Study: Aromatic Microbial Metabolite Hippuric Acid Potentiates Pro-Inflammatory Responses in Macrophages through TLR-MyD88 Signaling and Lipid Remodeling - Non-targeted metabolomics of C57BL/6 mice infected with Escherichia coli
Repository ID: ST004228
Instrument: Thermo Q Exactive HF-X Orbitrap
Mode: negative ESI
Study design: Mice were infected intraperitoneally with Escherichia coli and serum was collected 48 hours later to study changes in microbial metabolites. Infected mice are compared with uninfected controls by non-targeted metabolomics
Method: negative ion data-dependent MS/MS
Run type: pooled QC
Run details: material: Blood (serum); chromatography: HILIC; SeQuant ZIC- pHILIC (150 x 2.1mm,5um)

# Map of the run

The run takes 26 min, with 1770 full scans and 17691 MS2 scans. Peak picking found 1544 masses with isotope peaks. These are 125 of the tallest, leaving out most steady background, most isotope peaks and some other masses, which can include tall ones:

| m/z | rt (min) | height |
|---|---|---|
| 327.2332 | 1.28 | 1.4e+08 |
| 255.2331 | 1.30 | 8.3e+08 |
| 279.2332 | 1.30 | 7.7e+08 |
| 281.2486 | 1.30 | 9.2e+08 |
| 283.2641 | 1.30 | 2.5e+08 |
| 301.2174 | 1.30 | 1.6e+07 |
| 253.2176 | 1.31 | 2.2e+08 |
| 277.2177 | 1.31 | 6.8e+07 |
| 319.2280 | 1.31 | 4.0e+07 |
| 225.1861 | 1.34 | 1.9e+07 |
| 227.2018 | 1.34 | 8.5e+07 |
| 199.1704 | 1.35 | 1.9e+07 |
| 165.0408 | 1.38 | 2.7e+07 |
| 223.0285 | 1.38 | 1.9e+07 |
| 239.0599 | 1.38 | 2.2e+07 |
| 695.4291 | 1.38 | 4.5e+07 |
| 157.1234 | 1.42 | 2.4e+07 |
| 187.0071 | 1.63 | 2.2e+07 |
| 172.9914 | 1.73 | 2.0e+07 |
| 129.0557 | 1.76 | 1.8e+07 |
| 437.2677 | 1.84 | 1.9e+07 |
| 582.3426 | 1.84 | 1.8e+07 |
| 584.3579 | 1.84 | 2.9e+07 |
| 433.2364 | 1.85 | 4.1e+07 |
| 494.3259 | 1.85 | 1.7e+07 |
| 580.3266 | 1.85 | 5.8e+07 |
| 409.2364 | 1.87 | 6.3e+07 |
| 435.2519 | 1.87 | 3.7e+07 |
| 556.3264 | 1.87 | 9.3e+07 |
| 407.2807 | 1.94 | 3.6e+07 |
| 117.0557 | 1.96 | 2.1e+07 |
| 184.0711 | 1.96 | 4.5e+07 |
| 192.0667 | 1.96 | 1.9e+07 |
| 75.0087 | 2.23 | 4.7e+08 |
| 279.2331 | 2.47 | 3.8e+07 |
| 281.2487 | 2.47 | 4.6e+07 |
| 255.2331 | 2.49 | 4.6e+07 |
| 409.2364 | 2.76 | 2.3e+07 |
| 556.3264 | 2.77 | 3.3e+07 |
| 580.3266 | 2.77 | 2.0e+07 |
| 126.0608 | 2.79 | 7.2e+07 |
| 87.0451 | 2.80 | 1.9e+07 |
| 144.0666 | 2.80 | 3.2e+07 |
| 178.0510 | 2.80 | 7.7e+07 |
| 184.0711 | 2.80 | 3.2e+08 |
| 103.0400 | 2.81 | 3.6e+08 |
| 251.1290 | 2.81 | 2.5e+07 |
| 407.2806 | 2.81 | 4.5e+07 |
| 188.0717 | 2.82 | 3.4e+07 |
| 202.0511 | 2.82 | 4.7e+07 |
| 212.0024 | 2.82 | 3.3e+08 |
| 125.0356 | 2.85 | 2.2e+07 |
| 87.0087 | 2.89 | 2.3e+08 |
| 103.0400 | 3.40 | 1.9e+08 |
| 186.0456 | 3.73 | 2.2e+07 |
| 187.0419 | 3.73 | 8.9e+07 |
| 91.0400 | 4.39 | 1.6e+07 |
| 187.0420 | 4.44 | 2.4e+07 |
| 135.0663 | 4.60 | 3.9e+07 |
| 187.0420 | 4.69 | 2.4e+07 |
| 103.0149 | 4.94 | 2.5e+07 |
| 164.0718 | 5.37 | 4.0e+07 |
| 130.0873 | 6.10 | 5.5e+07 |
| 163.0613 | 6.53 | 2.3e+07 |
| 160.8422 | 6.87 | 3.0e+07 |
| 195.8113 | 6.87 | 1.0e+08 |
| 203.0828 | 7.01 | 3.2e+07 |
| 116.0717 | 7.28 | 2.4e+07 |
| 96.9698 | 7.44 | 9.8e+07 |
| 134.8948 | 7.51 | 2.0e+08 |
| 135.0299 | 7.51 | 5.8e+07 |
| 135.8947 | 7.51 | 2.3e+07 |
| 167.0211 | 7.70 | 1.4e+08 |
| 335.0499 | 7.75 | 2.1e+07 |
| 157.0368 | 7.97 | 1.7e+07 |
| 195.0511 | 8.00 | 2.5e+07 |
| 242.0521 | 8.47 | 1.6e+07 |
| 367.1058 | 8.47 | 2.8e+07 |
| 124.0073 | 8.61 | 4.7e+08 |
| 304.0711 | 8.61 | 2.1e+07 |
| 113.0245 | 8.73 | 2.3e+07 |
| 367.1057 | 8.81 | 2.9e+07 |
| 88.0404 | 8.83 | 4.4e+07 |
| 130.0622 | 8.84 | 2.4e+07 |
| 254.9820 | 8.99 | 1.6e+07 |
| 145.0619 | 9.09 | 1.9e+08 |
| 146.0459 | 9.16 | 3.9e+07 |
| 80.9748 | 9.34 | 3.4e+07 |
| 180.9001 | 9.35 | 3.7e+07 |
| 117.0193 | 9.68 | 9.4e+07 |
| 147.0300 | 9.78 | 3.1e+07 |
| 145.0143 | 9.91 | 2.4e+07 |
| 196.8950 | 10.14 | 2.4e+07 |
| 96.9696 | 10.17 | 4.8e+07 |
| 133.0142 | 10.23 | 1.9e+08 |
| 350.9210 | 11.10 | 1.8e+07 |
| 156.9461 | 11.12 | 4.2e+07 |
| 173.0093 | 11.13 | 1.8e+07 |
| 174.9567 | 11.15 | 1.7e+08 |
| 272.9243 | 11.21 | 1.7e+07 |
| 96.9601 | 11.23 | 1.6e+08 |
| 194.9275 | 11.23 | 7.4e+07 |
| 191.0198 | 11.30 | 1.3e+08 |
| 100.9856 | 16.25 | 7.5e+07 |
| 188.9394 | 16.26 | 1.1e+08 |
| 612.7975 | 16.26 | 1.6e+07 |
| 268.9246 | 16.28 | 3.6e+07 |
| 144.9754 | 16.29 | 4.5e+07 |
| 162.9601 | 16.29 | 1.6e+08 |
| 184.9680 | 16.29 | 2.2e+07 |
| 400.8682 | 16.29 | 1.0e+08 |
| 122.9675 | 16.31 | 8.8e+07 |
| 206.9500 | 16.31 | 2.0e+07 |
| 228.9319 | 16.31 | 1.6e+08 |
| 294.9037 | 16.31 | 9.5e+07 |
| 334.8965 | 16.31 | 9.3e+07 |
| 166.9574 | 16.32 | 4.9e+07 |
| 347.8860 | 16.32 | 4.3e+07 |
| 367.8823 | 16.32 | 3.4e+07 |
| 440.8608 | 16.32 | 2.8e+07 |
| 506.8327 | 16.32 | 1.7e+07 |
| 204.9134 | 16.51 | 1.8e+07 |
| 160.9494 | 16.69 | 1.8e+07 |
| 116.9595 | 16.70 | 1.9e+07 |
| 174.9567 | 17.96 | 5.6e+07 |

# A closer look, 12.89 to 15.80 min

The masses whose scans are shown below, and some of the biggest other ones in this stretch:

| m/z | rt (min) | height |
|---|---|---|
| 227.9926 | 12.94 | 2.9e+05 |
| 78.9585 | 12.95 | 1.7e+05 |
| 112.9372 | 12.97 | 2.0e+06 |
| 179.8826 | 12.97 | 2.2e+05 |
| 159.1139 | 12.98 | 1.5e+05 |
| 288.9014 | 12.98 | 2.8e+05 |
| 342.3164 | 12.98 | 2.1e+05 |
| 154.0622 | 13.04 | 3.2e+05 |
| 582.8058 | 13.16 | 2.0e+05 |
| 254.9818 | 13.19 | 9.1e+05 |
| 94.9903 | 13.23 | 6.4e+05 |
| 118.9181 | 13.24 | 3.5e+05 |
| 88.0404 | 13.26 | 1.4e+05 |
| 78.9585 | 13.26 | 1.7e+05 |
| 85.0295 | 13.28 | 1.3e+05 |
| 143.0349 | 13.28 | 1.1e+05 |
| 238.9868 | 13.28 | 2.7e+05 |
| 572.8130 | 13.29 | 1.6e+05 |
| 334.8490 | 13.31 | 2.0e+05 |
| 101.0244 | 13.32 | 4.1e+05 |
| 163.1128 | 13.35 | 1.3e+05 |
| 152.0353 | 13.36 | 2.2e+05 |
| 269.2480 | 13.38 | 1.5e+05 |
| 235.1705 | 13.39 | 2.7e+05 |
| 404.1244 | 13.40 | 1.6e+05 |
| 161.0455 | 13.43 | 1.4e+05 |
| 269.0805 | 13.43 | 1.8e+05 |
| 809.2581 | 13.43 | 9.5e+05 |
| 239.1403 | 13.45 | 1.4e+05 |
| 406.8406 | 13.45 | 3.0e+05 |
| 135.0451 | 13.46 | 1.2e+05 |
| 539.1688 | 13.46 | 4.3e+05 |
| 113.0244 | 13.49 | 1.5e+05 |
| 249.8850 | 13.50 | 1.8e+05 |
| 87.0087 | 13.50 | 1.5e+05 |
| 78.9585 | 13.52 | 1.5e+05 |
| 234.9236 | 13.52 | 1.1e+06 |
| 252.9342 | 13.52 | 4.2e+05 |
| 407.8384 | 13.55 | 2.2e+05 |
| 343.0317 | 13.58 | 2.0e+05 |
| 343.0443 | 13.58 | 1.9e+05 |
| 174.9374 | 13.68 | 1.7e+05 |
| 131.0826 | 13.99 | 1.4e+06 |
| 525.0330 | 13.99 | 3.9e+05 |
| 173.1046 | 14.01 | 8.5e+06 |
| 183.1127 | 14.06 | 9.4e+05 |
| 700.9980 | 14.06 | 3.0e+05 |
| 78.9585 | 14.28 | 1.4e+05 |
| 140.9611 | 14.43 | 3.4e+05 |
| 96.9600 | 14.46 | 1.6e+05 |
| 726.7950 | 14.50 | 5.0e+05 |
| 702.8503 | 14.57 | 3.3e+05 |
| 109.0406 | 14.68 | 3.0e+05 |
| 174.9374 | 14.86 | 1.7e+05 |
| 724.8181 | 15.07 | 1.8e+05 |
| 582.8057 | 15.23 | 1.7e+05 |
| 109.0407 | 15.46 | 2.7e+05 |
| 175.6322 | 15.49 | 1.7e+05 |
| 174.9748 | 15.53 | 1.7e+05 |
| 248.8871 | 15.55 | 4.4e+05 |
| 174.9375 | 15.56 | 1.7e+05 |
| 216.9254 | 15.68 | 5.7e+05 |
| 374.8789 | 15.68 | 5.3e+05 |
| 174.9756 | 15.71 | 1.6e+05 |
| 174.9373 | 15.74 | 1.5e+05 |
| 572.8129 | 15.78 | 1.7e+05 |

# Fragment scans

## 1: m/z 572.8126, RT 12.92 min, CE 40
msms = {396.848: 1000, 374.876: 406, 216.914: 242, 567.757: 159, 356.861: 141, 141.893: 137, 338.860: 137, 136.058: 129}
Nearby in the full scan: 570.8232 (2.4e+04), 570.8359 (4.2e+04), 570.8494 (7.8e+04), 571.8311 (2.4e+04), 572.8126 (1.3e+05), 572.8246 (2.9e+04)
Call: Reads as inorganic or metal-containing ion.

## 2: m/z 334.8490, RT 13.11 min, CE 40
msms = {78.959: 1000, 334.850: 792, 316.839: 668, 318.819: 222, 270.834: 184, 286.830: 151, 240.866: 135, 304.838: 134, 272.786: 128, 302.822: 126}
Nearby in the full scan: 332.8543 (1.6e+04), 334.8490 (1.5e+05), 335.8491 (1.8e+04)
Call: Reads as inorganic or metal-containing ion.

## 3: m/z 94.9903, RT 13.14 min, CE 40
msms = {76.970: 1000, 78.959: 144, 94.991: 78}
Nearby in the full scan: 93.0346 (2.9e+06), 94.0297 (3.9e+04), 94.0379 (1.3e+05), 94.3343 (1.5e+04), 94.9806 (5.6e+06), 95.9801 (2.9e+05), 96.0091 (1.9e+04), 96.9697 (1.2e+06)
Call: Best ion formula, uncertain: CH4O3P-. Some main peaks are unassigned, so the spectrum may be mixed. The spectrum may be mixed.

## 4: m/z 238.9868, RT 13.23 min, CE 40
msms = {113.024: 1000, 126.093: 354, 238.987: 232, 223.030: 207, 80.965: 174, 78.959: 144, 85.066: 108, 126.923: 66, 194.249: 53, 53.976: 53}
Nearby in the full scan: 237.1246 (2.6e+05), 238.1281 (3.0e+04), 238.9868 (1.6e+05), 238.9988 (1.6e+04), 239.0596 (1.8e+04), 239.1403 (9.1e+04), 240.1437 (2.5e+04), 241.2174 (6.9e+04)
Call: Unassigned.

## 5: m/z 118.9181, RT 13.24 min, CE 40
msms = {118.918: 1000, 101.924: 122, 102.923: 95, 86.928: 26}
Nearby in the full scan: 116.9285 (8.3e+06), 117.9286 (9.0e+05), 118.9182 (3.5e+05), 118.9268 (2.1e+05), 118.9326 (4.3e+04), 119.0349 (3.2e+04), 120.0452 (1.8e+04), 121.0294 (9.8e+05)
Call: Reads as inorganic or metal-containing ion. A better scan would help confirm this.

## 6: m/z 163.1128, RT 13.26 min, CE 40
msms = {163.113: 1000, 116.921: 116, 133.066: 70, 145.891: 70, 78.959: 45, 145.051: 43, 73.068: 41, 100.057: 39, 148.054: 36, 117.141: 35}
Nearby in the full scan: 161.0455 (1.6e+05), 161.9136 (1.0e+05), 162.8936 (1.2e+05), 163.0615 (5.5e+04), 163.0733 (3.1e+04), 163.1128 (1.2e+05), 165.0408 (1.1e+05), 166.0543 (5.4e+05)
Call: Best ion formula, uncertain: C11H15O-. A better scan would help confirm this. The spectrum may be mixed.

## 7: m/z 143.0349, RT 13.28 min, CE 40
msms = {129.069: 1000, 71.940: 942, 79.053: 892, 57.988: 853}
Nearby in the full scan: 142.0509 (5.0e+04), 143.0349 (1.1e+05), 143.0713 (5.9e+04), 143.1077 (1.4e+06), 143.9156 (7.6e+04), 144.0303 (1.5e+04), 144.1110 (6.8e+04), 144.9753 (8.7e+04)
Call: Best ion formula, uncertain: C6H7O4-. The spectrum may be mixed.

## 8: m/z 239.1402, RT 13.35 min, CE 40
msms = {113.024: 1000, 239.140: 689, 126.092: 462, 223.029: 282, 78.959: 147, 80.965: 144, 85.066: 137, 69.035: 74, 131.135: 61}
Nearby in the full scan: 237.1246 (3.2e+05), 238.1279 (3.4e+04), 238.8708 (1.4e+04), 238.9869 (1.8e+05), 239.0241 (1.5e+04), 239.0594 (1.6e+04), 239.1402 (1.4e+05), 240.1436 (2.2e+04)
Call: Best ion formula, uncertain: C12H19N2O3-. A better scan would help confirm this. The spectrum may be mixed.
Fragment ions:
- 69.035 C4H5O-
- 85.066 C5H9O-
- 113.024 C5H5O3-
- 126.092 C7H12NO-
- 239.140 C12H19N2O3- precursor

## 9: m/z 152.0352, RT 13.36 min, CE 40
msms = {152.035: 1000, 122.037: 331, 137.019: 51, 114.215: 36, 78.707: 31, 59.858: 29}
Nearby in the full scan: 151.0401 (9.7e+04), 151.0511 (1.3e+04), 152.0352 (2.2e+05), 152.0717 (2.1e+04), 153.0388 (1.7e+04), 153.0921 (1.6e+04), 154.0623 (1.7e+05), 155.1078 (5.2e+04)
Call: Ion C7H6NO3-, likely [M-H]- of C7H7NO3; structure open.

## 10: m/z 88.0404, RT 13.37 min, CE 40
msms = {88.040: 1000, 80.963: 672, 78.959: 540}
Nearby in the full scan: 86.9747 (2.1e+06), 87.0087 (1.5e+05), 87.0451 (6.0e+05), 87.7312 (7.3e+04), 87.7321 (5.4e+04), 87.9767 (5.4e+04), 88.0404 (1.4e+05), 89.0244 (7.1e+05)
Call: Ion C3H6NO2-, likely [M-H]- of C3H7NO2; structure open. Some main peaks are unassigned, so the spectrum may be mixed. The spectrum may be mixed.

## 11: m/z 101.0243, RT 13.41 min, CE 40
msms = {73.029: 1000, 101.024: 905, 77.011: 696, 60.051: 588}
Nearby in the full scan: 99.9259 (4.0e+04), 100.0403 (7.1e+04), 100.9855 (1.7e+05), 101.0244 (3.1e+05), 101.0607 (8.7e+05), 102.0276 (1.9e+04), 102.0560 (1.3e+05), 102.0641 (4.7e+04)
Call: Best ion formula, uncertain: C4H5O3-. The spectrum may be mixed.

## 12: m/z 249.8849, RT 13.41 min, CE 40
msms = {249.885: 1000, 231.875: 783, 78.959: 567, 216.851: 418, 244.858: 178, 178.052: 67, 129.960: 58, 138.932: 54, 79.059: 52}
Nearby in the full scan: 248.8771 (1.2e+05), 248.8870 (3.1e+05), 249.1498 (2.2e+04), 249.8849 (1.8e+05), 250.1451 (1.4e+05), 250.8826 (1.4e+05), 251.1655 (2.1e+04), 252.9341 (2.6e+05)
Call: Reads as inorganic or metal-containing ion.

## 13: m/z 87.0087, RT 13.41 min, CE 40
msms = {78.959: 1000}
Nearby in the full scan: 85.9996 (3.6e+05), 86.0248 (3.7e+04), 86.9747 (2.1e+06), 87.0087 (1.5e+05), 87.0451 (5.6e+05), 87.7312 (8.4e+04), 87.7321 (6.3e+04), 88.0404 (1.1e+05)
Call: Best ion formula, uncertain: C3H3O3-. Some main peaks are unassigned, so the spectrum may be mixed. The spectrum may be mixed.

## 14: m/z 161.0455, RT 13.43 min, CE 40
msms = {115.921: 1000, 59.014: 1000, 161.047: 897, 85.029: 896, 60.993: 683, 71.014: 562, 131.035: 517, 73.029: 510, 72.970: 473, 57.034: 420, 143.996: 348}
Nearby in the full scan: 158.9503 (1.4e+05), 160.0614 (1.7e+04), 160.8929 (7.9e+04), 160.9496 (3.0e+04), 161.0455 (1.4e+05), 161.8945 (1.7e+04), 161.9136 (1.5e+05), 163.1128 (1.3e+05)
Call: The ion is C6H9O5-.
Fragment ions:
- 57.034 C3H5O-
- 59.014 C2H3O2-
- 60.993 CHO3-
- 71.014 C3H3O2- (C3H6O3 lost)
- 73.029 C3H5O2- (C3H4O3 lost)
- 85.029 C4H5O2- (C2H4O3 lost)
- 131.035 C5H7O4- (CH2O lost)
- 161.047 C6H9O5- precursor

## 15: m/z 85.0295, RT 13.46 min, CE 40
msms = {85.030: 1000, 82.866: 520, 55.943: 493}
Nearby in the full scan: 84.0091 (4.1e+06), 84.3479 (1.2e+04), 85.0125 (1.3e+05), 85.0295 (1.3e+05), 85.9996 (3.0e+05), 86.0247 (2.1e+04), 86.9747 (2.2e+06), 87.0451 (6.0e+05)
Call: The ion is C4H5O2-. May be an in-source fragment. Some main peaks are unassigned, so the spectrum may be mixed. The spectrum may be mixed.

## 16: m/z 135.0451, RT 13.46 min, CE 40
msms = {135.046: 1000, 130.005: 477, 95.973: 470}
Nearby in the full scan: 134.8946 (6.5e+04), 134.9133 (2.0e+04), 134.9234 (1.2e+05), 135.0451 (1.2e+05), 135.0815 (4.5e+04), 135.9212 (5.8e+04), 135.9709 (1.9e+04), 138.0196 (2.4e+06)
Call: The ion is C8H7O2-. A better scan would help confirm this. The spectrum may be mixed.

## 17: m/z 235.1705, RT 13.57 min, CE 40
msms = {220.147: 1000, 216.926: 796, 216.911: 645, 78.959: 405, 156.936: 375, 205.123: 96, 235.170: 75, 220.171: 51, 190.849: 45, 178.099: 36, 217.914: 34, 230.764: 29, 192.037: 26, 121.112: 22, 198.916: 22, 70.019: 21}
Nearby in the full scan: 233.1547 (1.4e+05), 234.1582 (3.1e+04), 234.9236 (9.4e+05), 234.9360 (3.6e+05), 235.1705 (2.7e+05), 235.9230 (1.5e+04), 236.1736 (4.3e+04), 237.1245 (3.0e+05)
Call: [M-H]- of C15H24O2; best candidate, uncertain: 2,6-di-tert-butyl-4-methoxyphenol, COc1cc(C(C)(C)C)c(O)c(C(C)(C)C)c1. The spectrum may be mixed.

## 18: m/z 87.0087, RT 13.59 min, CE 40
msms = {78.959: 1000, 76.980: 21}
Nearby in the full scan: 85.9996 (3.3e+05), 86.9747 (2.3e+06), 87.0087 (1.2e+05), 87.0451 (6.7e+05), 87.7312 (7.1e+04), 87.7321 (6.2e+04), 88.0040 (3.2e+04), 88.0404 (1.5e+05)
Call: Best ion formula, uncertain: C3H3O3-. Some main peaks are unassigned, so the spectrum may be mixed. The spectrum may be mixed.

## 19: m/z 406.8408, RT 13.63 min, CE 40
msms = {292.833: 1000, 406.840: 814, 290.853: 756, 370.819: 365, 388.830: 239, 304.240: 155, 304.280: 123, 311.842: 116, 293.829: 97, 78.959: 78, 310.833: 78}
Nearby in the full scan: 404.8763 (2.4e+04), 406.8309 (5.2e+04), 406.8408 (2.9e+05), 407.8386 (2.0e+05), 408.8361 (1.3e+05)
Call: Reads as inorganic or metal-containing ion.

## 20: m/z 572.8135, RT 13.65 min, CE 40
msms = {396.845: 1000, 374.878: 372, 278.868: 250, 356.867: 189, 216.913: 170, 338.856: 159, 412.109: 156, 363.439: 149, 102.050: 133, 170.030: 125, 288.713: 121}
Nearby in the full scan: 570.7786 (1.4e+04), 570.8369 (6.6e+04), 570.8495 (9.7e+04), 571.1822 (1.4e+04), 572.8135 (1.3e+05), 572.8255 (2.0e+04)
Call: Reads as inorganic or metal-containing ion.

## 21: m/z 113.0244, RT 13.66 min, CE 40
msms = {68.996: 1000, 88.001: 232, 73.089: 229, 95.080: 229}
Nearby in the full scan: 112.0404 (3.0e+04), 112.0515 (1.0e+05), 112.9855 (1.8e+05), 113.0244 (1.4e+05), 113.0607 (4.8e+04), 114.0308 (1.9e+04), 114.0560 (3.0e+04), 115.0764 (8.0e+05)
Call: Best ion formula, uncertain: C5H5O3-. Some main peaks are unassigned, so the spectrum may be mixed. The spectrum may be mixed.

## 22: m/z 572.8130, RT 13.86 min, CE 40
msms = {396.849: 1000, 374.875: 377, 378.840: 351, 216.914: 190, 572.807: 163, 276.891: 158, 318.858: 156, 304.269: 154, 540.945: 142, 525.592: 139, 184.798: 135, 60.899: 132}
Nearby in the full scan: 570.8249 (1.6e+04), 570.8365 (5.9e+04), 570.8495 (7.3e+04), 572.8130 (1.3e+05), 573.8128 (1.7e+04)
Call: Reads as inorganic or metal-containing ion.

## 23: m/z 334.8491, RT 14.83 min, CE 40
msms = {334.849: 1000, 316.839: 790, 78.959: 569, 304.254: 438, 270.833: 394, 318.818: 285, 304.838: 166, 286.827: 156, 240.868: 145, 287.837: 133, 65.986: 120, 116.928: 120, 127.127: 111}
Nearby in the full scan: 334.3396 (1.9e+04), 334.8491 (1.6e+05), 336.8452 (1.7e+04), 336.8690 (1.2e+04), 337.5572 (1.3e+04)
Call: Reads as inorganic or metal-containing ion.

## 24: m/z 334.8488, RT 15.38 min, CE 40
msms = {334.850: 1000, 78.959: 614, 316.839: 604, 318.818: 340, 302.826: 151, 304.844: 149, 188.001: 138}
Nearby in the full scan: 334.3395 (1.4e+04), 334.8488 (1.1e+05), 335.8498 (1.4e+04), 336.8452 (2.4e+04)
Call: Reads as inorganic or metal-containing ion.

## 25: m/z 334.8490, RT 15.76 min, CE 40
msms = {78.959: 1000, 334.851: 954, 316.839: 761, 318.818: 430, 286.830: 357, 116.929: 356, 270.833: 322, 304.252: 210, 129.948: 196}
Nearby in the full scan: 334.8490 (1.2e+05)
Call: Reads as inorganic or metal-containing ion.

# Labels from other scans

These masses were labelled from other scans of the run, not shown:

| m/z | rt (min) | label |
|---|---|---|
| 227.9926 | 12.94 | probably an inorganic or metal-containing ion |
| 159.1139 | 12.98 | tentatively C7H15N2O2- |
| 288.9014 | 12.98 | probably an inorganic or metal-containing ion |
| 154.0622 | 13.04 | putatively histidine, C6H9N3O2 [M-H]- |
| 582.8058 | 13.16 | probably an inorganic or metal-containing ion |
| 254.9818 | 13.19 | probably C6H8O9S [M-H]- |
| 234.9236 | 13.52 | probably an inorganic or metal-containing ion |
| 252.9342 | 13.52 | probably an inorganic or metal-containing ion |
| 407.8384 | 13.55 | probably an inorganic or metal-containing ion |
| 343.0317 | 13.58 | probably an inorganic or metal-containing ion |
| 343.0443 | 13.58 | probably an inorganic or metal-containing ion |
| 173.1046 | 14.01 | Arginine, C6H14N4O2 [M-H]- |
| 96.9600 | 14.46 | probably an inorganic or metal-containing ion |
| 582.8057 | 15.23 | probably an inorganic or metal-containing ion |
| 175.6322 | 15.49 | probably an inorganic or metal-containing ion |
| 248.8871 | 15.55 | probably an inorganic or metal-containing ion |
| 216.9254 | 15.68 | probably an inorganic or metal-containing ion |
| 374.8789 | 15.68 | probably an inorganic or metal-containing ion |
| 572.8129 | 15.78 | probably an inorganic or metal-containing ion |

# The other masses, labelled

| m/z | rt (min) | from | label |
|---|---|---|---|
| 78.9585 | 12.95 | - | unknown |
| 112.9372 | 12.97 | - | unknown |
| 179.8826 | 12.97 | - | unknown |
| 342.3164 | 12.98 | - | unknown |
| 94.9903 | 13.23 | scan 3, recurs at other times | tentatively CH4O3P- (the spectrum may be mixed) (perhaps background, or a peak's tail) |
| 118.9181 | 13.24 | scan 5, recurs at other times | probably an inorganic or metal-containing ion (perhaps background, or a peak's tail) |
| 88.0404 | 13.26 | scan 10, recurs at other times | probably C3H7NO2 [M-H]- (the spectrum may be mixed) (perhaps background, or a peak's tail) |
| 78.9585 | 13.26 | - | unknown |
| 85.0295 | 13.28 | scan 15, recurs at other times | probably C4H5O2- (the spectrum may be mixed) (perhaps background, or a peak's tail) |
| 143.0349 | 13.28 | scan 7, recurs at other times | tentatively C6H7O4- (the spectrum may be mixed) (perhaps background, or a peak's tail) |
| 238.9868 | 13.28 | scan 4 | unknown |
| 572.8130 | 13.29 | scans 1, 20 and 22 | probably an inorganic or metal-containing ion |
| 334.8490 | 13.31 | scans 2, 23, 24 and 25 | probably an inorganic or metal-containing ion |
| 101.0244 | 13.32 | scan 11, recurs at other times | tentatively C4H5O3- (the spectrum may be mixed) (perhaps background, or a peak's tail) |
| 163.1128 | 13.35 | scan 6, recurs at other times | tentatively C11H15O- (the spectrum may be mixed) (perhaps background, or a peak's tail) |
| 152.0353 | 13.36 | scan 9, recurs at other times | probably C7H7NO3 [M-H]- (perhaps background, or a peak's tail) |
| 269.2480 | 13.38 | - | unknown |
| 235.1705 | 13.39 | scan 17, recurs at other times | tentatively 2,6-di-tert-butyl-4-methoxyphenol, C15H24O2 [M-H]- (the spectrum may be mixed), usually a lab contaminant (perhaps background, or a peak's tail) |
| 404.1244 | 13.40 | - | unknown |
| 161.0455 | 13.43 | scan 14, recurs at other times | C6H9O5- (perhaps background, or a peak's tail) |
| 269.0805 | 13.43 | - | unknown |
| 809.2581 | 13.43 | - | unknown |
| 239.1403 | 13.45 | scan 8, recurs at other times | tentatively C12H19N2O3- (the spectrum may be mixed) (perhaps background, or a peak's tail) |
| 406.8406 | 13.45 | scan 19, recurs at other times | probably an inorganic or metal-containing ion (perhaps background, or a peak's tail) |
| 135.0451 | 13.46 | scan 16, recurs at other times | probably C8H7O2- (the spectrum may be mixed) (perhaps background, or a peak's tail) |
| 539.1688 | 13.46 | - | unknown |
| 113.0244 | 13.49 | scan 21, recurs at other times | tentatively C5H5O3- (the spectrum may be mixed) (perhaps background, or a peak's tail) |
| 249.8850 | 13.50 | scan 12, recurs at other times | probably an inorganic or metal-containing ion (perhaps background, or a peak's tail) |
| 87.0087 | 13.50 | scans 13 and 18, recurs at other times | tentatively C3H3O3- (the spectrum may be mixed) (perhaps background, or a peak's tail) |
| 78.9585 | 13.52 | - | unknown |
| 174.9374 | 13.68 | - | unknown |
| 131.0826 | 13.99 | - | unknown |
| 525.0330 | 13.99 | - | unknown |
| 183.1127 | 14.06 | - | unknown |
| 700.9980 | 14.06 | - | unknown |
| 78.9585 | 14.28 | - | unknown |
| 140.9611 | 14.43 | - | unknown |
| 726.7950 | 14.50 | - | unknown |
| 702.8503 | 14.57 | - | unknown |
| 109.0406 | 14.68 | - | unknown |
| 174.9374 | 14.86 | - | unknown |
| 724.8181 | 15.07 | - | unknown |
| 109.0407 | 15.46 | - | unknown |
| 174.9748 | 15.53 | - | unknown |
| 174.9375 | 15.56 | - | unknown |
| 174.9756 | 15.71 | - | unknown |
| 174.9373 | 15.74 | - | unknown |